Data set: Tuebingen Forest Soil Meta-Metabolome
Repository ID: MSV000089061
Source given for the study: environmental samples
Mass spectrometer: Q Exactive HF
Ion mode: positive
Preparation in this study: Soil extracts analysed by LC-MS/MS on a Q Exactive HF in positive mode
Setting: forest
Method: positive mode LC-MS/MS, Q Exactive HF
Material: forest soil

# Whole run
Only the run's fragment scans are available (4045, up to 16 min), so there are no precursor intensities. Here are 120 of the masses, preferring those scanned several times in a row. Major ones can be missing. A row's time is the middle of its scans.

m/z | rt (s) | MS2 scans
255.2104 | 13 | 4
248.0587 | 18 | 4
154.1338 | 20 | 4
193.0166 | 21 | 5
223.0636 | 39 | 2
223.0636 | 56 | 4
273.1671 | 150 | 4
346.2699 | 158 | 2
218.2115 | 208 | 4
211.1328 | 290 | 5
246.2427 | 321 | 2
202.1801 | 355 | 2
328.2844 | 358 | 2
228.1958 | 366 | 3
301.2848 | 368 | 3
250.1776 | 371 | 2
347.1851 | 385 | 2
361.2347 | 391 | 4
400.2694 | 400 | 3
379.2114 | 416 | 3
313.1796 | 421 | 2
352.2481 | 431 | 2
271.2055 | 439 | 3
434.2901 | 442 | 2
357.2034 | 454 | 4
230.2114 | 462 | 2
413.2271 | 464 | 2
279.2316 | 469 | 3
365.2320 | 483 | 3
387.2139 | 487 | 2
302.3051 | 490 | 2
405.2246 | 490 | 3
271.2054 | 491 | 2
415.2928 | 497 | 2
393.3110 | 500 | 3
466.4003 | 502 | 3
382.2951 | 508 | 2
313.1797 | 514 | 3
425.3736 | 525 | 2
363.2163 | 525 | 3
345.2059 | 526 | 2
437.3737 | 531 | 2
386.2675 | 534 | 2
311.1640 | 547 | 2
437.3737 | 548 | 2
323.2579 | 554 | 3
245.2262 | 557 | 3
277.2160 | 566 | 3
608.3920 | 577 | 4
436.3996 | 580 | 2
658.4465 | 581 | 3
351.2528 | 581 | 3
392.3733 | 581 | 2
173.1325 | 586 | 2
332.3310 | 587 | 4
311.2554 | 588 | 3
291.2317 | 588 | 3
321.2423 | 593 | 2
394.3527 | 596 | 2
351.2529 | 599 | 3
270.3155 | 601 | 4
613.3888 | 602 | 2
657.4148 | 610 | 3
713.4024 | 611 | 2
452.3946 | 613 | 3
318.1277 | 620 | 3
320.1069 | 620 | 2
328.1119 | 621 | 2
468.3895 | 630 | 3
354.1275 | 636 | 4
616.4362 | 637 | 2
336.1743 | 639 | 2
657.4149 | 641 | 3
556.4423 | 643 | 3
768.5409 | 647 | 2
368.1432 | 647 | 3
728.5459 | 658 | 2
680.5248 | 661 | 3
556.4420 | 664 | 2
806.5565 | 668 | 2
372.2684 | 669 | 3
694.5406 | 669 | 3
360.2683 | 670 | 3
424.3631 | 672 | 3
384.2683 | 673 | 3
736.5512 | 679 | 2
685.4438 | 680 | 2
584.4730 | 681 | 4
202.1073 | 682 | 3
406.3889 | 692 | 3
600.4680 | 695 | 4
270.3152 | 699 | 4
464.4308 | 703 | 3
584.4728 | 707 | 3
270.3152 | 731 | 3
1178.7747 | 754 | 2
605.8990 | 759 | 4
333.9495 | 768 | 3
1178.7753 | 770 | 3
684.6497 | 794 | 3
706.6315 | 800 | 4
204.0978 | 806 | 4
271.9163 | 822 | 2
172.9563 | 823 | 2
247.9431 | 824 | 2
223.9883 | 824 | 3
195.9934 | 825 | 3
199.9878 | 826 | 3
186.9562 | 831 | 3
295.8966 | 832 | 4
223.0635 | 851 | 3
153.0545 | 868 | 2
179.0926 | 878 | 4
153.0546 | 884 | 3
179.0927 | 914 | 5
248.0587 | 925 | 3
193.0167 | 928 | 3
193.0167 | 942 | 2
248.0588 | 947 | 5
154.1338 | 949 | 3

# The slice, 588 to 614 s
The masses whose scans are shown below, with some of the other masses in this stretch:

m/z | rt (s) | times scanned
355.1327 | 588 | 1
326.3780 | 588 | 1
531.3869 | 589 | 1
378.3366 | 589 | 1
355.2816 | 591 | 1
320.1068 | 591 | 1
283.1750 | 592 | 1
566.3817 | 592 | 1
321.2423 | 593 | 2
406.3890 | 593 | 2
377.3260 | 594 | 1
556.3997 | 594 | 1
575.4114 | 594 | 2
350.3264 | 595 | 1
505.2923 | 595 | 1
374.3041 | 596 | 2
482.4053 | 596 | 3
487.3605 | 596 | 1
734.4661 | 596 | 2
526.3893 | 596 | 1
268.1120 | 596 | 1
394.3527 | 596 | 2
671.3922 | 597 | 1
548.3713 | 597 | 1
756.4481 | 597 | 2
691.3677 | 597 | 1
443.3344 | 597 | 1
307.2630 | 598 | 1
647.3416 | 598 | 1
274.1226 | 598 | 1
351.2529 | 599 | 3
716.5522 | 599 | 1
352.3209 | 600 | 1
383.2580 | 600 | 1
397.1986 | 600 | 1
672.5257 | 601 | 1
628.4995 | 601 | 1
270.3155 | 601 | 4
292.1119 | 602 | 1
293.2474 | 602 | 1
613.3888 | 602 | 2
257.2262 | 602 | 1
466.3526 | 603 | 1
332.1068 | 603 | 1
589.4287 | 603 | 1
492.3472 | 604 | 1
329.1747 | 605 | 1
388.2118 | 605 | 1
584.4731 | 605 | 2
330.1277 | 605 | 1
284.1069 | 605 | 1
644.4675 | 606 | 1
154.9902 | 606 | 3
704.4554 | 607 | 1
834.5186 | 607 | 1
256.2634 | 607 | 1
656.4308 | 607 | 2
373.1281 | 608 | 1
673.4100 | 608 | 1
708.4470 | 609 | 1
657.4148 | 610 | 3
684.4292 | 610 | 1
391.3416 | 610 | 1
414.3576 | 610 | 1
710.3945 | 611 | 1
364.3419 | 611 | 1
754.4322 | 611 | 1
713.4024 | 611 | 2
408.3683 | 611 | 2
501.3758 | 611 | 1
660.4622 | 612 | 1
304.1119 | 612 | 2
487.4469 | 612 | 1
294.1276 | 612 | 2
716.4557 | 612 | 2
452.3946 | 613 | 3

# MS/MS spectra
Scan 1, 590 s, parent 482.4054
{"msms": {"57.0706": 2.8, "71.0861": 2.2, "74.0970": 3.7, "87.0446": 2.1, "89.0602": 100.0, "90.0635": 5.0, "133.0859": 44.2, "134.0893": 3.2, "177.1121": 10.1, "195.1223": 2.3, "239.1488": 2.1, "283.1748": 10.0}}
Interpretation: Likely formula C25H52O7 ([M+NH4]+, ion C25H56NO7+). Likely class: Organooxygen compounds.
Structure candidates for C25H52O7 [M+NH4]+, most likely first: CCCCCCCCCCCCCOCCOCCOCCOCCOCCOCCO: 0.21; CCCCCCCCCCCC(C)OCCOCCOCCOCCOCCOCCO (in silico): 0.12; CC(C)CCCCCCCCCCOCCOCCOCCOCCOCCOCCO: 0.03; something else: 0.64
Assigned peaks: 283.1748: C12H27O7+

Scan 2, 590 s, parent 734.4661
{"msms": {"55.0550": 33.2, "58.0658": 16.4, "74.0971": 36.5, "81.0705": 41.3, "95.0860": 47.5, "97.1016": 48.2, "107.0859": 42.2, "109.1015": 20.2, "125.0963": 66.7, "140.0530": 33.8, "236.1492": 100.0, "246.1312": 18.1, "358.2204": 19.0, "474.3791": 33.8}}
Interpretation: Fragments with one fitting formula: 125.0963 C8H13O+, 109.1015 C8H13+, 107.0859 C8H11+, 97.1016 C7H13+, 95.0860 C7H11+, 81.0705 C6H9+.

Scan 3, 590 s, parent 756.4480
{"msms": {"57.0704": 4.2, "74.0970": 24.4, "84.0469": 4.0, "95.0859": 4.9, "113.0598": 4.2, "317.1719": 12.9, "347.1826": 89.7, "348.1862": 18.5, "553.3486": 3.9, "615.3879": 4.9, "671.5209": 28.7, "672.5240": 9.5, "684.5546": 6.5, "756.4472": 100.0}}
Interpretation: Fragments with one fitting formula: 95.0859 C7H11+, 74.0970 C4H12N+.

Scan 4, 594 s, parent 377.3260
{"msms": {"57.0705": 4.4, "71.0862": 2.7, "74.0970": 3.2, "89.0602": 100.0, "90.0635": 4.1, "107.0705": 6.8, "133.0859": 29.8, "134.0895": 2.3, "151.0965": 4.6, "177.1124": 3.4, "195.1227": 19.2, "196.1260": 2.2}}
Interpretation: Tentatively 2-[2-[2-(2-tridecoxyethoxy)ethoxy]ethoxy]ethanol, CCCCCCCCCCCCCOCCOCCOCCOCCO or a related isomer (C21H44O5, [M+H]+). Likely class: Organooxygen compounds.
Assigned peaks: 195.1227: C8H19O5+; 151.0965: C6H15O4+; 107.0705: C4H11O3+; 57.0705: C4H9+

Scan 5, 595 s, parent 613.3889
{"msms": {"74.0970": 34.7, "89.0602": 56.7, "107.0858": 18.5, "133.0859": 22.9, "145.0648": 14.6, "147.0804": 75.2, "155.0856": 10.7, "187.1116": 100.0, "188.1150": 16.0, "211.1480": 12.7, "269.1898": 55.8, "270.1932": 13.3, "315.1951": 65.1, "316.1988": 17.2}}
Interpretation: Fragments with one fitting formula: 155.0856 C12H11+, 147.0804 C10H11O+, 107.0858 C8H11+, 89.0602 C4H9O2+, 74.0970 C4H12N+. Commonly read as 89.0602 (polyethylene glycol unit), though other structures fit.

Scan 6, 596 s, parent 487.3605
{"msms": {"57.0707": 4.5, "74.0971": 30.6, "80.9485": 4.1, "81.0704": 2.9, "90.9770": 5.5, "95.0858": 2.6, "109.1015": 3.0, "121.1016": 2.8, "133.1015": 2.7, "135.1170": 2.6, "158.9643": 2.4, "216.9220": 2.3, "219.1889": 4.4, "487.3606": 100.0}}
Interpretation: The ion is C25H52NaO7+. Another ion of the same compound would help confirm this.

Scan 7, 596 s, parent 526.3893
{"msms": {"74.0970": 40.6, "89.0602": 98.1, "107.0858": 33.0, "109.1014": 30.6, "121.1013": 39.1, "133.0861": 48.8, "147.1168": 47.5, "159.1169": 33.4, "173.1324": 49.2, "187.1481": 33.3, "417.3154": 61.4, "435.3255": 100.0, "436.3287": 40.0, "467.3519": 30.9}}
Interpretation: Best ion formula, uncertain: C33H52NO4+.
Assigned peaks: 467.3519: C31H47O3+; 435.3255: C30H43O2+; 417.3154: C30H41O+; 187.1481: C14H19+; 173.1324: C13H17+; 159.1169: C12H15+; 147.1168: C11H15+; 109.1014: C8H13+; 107.0858: C8H11+; 74.0970: C4H12N+

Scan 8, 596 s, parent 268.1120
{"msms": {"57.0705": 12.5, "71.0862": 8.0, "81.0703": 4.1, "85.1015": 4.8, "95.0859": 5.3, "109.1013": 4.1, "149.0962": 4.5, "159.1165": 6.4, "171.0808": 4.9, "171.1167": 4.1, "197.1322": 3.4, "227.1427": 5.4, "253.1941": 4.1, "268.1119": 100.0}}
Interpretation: Fragments with one fitting formula: 149.0962 C10H13O+, 109.1013 C8H13+, 95.0859 C7H11+, 85.1015 C6H13+, 81.0703 C6H9+.

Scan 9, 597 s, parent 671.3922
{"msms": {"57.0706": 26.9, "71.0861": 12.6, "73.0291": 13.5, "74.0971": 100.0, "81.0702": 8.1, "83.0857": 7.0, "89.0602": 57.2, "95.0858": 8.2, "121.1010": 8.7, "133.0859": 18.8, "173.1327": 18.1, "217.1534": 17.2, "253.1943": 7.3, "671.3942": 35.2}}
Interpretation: Fragments with one fitting formula: 173.1327 C13H17+, 95.0858 C7H11+, 89.0602 C4H9O2+, 83.0857 C6H11+, 81.0702 C6H9+, 71.0861 C5H11+. Commonly read as 89.0602 (polyethylene glycol unit), though other structures fit.

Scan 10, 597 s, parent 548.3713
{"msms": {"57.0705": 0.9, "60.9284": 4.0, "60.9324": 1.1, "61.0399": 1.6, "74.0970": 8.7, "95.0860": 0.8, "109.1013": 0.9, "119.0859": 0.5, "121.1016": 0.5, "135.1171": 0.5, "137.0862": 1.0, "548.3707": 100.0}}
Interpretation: Fragments with one fitting formula: 135.1171 C10H15+, 119.0859 C9H11+, 109.1013 C8H13+, 95.0860 C7H11+, 74.0970 C4H12N+.

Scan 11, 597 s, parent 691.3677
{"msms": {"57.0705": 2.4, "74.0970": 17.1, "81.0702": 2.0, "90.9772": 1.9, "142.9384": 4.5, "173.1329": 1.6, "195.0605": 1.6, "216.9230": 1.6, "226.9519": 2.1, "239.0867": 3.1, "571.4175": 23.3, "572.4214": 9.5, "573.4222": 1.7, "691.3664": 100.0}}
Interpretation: Fragments with one fitting formula: 173.1329 C13H17+, 81.0702 C6H9+.

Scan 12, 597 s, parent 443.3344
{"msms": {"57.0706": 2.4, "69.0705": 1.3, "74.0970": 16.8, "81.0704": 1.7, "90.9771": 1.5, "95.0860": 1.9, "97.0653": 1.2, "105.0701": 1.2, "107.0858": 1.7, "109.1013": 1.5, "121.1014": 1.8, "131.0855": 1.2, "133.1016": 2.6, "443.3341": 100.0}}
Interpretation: The ion is C23H48NaO6+. Another ion of the same compound would help confirm this.

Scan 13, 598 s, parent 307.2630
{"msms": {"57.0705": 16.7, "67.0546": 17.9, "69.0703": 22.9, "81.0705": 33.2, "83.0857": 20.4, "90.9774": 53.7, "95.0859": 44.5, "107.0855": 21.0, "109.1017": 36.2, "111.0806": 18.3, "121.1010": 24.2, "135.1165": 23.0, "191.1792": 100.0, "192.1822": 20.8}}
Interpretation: The ion is C20H35O2+.
Assigned peaks: 191.1792: C14H23+; 135.1165: C10H15+; 111.0806: C7H11O+; 109.1017: C8H13+; 107.0855: C8H11+; 95.0859: C7H11+; 83.0857: C6H11+; 81.0705: C6H9+; 69.0703: C5H9+; 67.0546: C5H7+; 57.0705: C4H9+

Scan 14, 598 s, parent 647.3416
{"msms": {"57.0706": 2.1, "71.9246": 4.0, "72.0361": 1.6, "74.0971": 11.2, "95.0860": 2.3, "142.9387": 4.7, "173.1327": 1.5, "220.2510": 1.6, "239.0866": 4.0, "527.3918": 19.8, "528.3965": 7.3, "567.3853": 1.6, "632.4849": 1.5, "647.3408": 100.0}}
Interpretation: Fragments with one fitting formula: 173.1327 C13H17+, 95.0860 C7H11+.

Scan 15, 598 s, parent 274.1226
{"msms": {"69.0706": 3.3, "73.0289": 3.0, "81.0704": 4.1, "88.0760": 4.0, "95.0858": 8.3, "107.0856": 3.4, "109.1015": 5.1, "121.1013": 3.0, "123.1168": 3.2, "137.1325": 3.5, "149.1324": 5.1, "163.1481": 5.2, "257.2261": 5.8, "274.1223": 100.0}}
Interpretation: Fragments with one fitting formula: 137.1325 C10H17+, 123.1168 C9H15+, 109.1015 C8H13+, 107.0856 C8H11+, 95.0858 C7H11+, 88.0760 C4H10NO+, 81.0704 C6H9+, 73.0289 C3H5O2+.

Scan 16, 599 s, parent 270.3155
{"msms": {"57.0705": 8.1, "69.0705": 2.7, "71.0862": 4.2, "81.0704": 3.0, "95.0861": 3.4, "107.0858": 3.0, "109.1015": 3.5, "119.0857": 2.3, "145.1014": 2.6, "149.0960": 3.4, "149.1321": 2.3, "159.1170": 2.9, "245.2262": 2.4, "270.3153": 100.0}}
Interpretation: Best ion formula, uncertain: C18H40N+.

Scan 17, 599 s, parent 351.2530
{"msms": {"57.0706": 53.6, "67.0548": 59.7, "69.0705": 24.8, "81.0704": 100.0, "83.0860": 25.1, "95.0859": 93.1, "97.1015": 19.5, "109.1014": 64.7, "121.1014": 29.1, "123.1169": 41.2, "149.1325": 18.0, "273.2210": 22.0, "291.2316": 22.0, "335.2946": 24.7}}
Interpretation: Tentatively the lipid MG 18:3;O (C21H36O5, [M+H-H2O]+).
Assigned peaks: 291.2316: C19H31O2+; 273.2210: C19H29O+; 149.1325: C11H17+; 123.1169: C9H15+; 109.1014: C8H13+; 97.1015: C7H13+; 95.0859: C7H11+; 83.0860: C6H11+; 81.0704: C6H9+; 69.0705: C5H9+; 67.0548: C5H7+; 57.0706: C4H9+

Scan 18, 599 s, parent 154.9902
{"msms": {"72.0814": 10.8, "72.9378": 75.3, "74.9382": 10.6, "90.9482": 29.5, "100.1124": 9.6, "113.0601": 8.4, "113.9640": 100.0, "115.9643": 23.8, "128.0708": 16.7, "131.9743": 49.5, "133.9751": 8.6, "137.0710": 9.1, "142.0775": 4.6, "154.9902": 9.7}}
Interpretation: Reads as inorganic or metal-containing ion.

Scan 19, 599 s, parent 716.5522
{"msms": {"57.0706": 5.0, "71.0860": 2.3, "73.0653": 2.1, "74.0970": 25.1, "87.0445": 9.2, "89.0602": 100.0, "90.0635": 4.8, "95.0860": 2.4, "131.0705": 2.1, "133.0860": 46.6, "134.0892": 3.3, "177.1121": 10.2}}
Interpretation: Best ion formula, uncertain: C36H78NO12+. Likely class: Organooxygen compounds.
Assigned peaks: 177.1121: C8H17O4+; 89.0602: C4H9O2+; 87.0445: C4H7O2+; 57.0706: C4H9+

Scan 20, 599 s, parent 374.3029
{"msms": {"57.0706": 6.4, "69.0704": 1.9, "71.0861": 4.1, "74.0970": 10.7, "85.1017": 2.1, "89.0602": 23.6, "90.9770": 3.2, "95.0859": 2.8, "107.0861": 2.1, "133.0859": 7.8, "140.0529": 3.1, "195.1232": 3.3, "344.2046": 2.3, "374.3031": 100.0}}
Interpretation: The ion is C22H41NNaO2+. Another ion of the same compound would help confirm this.
Assigned peaks: 374.3031: C22H41NNaO2+ precursor; 107.0861: C8H11+; 95.0859: C7H11+; 85.1017: C6H13+; 74.0970: C4H12N+; 71.0861: C5H11+; 69.0704: C5H9+; 57.0706: C4H9+

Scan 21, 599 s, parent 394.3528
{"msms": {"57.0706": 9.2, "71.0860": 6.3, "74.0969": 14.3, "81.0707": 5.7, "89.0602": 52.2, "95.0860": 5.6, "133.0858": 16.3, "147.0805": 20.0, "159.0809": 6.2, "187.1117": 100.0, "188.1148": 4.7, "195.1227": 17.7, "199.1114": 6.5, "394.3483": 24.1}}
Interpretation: Appears at about the same time as scan 4, and the two masses fit one molecule, C21H44O5, as [M+H]+ there and [M+NH4]+ here. The ion is then C21H48NO5+.

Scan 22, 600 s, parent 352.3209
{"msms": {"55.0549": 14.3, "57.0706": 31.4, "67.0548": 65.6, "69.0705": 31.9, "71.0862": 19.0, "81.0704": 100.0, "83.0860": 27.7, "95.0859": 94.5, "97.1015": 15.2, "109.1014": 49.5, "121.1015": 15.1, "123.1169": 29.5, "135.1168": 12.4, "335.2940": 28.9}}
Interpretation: Tentatively the lipid FA 22:3 (C22H38O2, [M+NH4]+).
Assigned peaks: 335.2940: C22H39O2+; 135.1168: C10H15+; 123.1169: C9H15+; 109.1014: C8H13+; 97.1015: C7H13+; 95.0859: C7H11+; 83.0860: C6H11+; 81.0704: C6H9+; 71.0862: C5H11+; 69.0705: C5H9+; 67.0548: C5H7+; 57.0706: C4H9+; 55.0549: C4H7+

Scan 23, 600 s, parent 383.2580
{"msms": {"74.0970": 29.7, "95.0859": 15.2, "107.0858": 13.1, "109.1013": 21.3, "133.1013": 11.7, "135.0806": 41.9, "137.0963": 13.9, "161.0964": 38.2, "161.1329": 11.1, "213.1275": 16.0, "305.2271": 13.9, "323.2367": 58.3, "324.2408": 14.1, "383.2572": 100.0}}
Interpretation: Best ion formula, uncertain: C25H35O3+.
Structure candidates for C25H36O4 [M+H-H2O]+, most likely first: Ophiobolin A, CC(C)=CC1CC(C)C2(CCC3(C)CC4C(C(=O)CC4(C)O)C(C=O)=CCC32)O1: 0.25; something else: 0.75
Assigned peaks: 383.2572: C25H35O3+ precursor; 323.2367: C23H31O+; 305.2271: C23H29+; 213.1275: C15H17O+; 161.1329: C12H17+; 161.0964: C11H13O+; 137.0963: C9H13O+; 135.0806: C9H11O+; 109.1013: C8H13+; 107.0858: C8H11+; 95.0859: C7H11+

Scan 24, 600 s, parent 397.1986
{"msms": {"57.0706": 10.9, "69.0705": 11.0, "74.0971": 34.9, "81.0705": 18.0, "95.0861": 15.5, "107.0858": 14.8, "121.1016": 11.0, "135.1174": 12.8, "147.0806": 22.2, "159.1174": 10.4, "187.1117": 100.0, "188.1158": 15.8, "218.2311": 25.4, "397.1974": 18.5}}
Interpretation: Best ion formula, uncertain: C22H30NaO5+.
Assigned peaks: 397.1974: C22H30NaO5+ precursor; 187.1117: C13H15O+; 159.1174: C12H15+; 147.0806: C10H11O+; 135.1174: C10H15+; 107.0858: C8H11+; 95.0861: C7H11+; 81.0705: C6H9+; 69.0705: C5H9+; 57.0706: C4H9+

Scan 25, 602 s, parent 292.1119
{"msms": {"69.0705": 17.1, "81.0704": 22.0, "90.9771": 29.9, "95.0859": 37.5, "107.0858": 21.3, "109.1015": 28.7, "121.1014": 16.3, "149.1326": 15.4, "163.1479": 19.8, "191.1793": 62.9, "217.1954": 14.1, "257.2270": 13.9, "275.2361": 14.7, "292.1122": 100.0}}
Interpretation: Fragments with one fitting formula: 149.1326 C11H17+, 109.1015 C8H13+, 107.0858 C8H11+, 95.0859 C7H11+, 81.0704 C6H9+.

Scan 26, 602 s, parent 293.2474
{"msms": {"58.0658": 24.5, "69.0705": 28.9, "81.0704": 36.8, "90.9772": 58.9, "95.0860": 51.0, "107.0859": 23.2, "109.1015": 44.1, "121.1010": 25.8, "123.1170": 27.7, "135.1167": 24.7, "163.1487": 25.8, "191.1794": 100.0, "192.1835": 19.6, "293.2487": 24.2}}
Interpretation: The ion is C19H33O2+.
Assigned peaks: 293.2487: C19H33O2+ precursor; 191.1794: C14H23+; 163.1487: C12H19+; 135.1167: C10H15+; 123.1170: C9H15+; 109.1015: C8H13+; 107.0859: C8H11+; 95.0860: C7H11+; 81.0704: C6H9+; 69.0705: C5H9+

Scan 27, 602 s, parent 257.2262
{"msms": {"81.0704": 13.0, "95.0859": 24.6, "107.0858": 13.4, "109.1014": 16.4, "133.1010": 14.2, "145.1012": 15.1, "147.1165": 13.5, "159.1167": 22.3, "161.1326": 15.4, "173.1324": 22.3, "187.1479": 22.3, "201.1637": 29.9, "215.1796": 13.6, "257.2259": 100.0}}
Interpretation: The ion is C19H29+.
Assigned peaks: 257.2259: C19H29+ precursor; 215.1796: C16H23+; 201.1637: C15H21+; 187.1479: C14H19+; 173.1324: C13H17+; 161.1326: C12H17+; 159.1167: C12H15+; 147.1165: C11H15+; 145.1012: C11H13+; 109.1014: C8H13+; 107.0858: C8H11+; 95.0859: C7H11+; 81.0704: C6H9+

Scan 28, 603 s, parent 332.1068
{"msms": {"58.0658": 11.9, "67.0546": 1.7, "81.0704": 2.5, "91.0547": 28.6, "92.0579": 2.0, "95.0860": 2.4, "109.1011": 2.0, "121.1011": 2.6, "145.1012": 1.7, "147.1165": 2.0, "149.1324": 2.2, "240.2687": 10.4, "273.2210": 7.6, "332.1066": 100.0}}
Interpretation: Fragments with one fitting formula: 145.1012 C11H13+, 109.1011 C8H13+, 95.0860 C7H11+, 91.0547 C7H7+, 81.0704 C6H9+, 67.0546 C5H7+. Commonly read as 91.0547 (benzyl or tropylium), though other structures fit.

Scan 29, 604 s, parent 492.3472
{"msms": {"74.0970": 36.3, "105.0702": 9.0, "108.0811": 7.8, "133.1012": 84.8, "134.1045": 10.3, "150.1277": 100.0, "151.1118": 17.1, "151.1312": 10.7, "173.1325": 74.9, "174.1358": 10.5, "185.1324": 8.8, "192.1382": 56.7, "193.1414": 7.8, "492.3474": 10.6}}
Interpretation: The ion is C32H46NO3+. Another ion of the same compound would help confirm this.
Assigned peaks: 492.3474: C32H46NO3+ precursor; 192.1382: C12H18NO+; 185.1324: C14H17+; 173.1325: C13H17+; 151.1118: C10H15O+; 150.1277: C10H16N+; 108.0811: C7H10N+; 105.0702: C8H9+; 74.0970: C4H12N+

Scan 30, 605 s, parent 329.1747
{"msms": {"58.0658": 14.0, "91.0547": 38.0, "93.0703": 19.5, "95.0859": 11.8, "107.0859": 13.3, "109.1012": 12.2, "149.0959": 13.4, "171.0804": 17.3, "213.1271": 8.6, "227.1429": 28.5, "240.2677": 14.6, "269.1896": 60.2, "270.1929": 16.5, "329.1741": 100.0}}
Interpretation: The ion is C20H25O4+.
Assigned peaks: 329.1741: C20H25O4+ precursor; 227.1429: C16H19O+; 213.1271: C15H17O+; 171.0804: C12H11O+; 149.0959: C10H13O+; 109.1012: C8H13+; 107.0859: C8H11+; 95.0859: C7H11+; 93.0703: C7H9+; 91.0547: C7H7+

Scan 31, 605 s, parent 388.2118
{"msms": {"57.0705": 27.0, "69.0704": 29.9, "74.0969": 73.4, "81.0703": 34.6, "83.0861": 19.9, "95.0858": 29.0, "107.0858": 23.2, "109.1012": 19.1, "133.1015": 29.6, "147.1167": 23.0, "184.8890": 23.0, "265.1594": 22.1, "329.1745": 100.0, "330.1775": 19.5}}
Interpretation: Best ion formula, uncertain: C22H30NO5+.
Assigned peaks: 329.1745: C20H25O4+; 265.1594: C19H21O+; 147.1167: C11H15+; 109.1012: C8H13+; 107.0858: C8H11+; 95.0858: C7H11+; 83.0861: C6H11+; 81.0703: C6H9+; 74.0969: C4H12N+; 69.0704: C5H9+; 57.0705: C4H9+

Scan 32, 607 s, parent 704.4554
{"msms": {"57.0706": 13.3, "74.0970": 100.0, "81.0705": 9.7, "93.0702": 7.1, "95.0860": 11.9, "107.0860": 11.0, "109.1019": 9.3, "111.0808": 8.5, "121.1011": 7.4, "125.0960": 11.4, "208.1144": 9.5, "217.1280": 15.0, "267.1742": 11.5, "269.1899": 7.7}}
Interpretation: Fragments with one fitting formula: 125.0960 C8H13O+, 111.0808 C7H11O+, 107.0860 C8H11+, 95.0860 C7H11+, 93.0702 C7H9+.

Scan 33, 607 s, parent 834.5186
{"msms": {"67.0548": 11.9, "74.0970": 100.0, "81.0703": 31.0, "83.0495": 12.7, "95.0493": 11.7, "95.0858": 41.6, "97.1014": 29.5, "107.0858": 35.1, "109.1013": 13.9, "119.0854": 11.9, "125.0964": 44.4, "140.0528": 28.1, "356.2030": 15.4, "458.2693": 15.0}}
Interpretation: Fragments with one fitting formula: 125.0964 C8H13O+, 119.0854 C9H11+, 109.1013 C8H13+, 107.0858 C8H11+, 97.1014 C7H13+, 95.0858 C7H11+, 95.0493 C6H7O+, 83.0495 C5H7O+, 81.0703 C6H9+, 67.0548 C5H7+.

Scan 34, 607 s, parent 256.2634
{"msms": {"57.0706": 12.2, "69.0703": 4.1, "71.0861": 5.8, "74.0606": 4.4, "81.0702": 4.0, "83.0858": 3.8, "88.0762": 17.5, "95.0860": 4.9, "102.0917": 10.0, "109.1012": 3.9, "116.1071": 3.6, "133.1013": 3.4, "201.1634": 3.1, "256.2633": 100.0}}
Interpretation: The ion is C16H34NO+. Possibly formed in the source.
Assigned peaks: 256.2633: C16H34NO+ precursor; 116.1071: C6H14NO+; 109.1012: C8H13+; 102.0917: C5H12NO+; 95.0860: C7H11+; 88.0762: C4H10NO+; 83.0858: C6H11+; 81.0702: C6H9+; 74.0606: C3H8NO+; 71.0861: C5H11+; 69.0703: C5H9+; 57.0706: C4H9+

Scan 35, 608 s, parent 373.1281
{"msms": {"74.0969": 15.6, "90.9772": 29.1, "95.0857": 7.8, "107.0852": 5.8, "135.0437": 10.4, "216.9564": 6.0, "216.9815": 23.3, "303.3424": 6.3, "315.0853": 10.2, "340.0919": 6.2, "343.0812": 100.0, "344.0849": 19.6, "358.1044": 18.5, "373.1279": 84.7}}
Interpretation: Likely formula C20H20O7 ([M+H]+, ion C20H21O7+). Likely class: Flavonoids.
Structure candidates for C20H20O7 [M+H]+, most likely first: Tangeritin, COc1ccc(-c2cc(=O)c3c(OC)c(OC)c(OC)c(OC)c3o2)cc1: 0.07; Auranetin, COc1ccc(-c2oc3c(OC)c(OC)c(OC)cc3c(=O)c2OC)cc1: 0.05; 5,4'-Dihydroxy-3,7,3'-trimethoxy-6,8-dimethylflavone, COc1cc(-c2oc3c(C)c(OC)c(C)c(O)c3c(=O)c2OC)ccc1O: 0.03; something else: 0.85
Assigned peaks: 373.1279: C20H21O7+ precursor; 358.1044: C19H18O7+•; 343.0812: C18H15O7+; 135.0437: C8H7O2+; 107.0852: C8H11+; 95.0857: C7H11+

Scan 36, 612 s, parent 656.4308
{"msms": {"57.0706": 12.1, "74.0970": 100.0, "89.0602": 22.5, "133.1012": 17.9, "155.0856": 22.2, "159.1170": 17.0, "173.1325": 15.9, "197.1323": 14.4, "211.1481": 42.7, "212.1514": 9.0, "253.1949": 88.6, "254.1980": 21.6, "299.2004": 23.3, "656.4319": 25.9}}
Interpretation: Fragments with one fitting formula: 173.1325 C13H17+, 159.1170 C12H15+, 155.0856 C12H11+, 89.0602 C4H9O2+. Commonly read as 89.0602 (polyethylene glycol unit), though other structures fit.

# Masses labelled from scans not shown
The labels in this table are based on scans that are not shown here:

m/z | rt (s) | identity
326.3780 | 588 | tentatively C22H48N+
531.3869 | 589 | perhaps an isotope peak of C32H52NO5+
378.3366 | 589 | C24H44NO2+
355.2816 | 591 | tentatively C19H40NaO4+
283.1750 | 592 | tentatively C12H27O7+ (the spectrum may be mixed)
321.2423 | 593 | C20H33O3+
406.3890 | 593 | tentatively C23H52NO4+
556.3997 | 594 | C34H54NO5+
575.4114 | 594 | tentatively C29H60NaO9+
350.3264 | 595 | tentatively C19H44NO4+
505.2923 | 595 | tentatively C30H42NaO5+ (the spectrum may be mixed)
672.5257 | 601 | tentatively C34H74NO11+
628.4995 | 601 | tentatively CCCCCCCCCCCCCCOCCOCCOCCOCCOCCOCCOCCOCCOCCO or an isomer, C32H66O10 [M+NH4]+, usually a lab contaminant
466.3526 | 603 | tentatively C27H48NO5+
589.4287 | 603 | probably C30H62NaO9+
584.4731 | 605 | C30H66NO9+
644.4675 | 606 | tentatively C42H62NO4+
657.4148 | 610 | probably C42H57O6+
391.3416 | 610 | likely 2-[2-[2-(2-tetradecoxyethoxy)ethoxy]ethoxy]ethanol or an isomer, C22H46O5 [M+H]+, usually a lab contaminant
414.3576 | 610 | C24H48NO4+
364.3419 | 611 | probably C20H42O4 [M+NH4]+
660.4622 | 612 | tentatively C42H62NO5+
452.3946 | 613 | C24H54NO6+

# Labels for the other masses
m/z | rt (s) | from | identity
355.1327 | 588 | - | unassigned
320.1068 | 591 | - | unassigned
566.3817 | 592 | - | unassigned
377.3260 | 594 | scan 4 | tentatively 2-[2-[2-(2-tridecoxyethoxy)ethoxy]ethoxy]ethanol or an isomer, C21H44O5 [M+H]+, usually a lab contaminant
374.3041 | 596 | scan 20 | probably C22H41NNaO2+
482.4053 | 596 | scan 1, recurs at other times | probably C25H52O7 [M+NH4]+ (perhaps background, or a peak's tail)
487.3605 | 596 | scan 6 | probably C25H52NaO7+
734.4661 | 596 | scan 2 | unassigned
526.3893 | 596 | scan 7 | tentatively C33H52NO4+
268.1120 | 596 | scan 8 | unassigned
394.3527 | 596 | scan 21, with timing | probably [M+NH4]+ of the molecule that gives 377.3260 (C21H44O5), usually a lab contaminant
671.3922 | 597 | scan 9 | unassigned
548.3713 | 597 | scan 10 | unassigned
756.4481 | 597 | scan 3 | unassigned
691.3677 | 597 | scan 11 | unassigned
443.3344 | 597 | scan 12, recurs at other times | probably C23H48NaO6+ (perhaps background, or a peak's tail)
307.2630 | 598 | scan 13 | C20H35O2+
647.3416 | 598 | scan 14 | unassigned
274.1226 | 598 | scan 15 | unassigned
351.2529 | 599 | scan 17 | tentatively MG 18:3;O, C21H36O5 [M+H-H2O]+
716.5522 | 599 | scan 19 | tentatively C36H78NO12+
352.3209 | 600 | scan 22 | tentatively FA 22:3, C22H38O2 [M+NH4]+
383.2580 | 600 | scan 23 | tentatively C25H35O3+
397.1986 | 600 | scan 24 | tentatively C22H30NaO5+
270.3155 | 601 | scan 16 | tentatively C18H40N+
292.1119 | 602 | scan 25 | unassigned
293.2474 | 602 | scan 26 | C19H33O2+
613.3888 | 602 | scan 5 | unassigned
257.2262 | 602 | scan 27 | C19H29+
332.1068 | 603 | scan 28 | unassigned
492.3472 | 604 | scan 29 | probably C32H46NO3+
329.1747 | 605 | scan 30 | C20H25O4+
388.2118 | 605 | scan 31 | tentatively C22H30NO5+
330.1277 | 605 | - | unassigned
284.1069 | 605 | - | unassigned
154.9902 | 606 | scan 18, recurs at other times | probably an inorganic or metal-containing ion (perhaps background, or a peak's tail)
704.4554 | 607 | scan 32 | unassigned
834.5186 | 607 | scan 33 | unassigned
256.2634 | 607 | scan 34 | C16H34NO+
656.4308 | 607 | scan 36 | unassigned
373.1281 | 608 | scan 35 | probably C20H20O7 [M+H]+
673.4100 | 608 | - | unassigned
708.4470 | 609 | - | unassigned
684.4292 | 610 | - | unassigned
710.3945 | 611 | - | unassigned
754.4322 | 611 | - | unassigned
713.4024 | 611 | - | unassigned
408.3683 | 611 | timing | probably [M+NH4]+ of the molecule that gives 391.3416 (C22H46O5), usually a lab contaminant
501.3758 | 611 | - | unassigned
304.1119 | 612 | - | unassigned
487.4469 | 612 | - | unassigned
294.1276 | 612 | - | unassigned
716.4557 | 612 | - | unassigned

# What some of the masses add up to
- At 594 s, 2 masses probably come from one molecule, tentatively 2-[2-[2-(2-tridecoxyethoxy)ethoxy]ethoxy]ethanol or an isomer (C21H44O5), usually a lab contaminant: 377.3260 [M+H]+ and 394.3527 [M+NH4]+.
- At 610 s, 2 masses probably come from one molecule, likely 2-[2-[2-(2-tetradecoxyethoxy)ethoxy]ethoxy]ethanol or an isomer (C22H46O5), usually a lab contaminant: 391.3416 [M+H]+ and 408.3683 [M+NH4]+.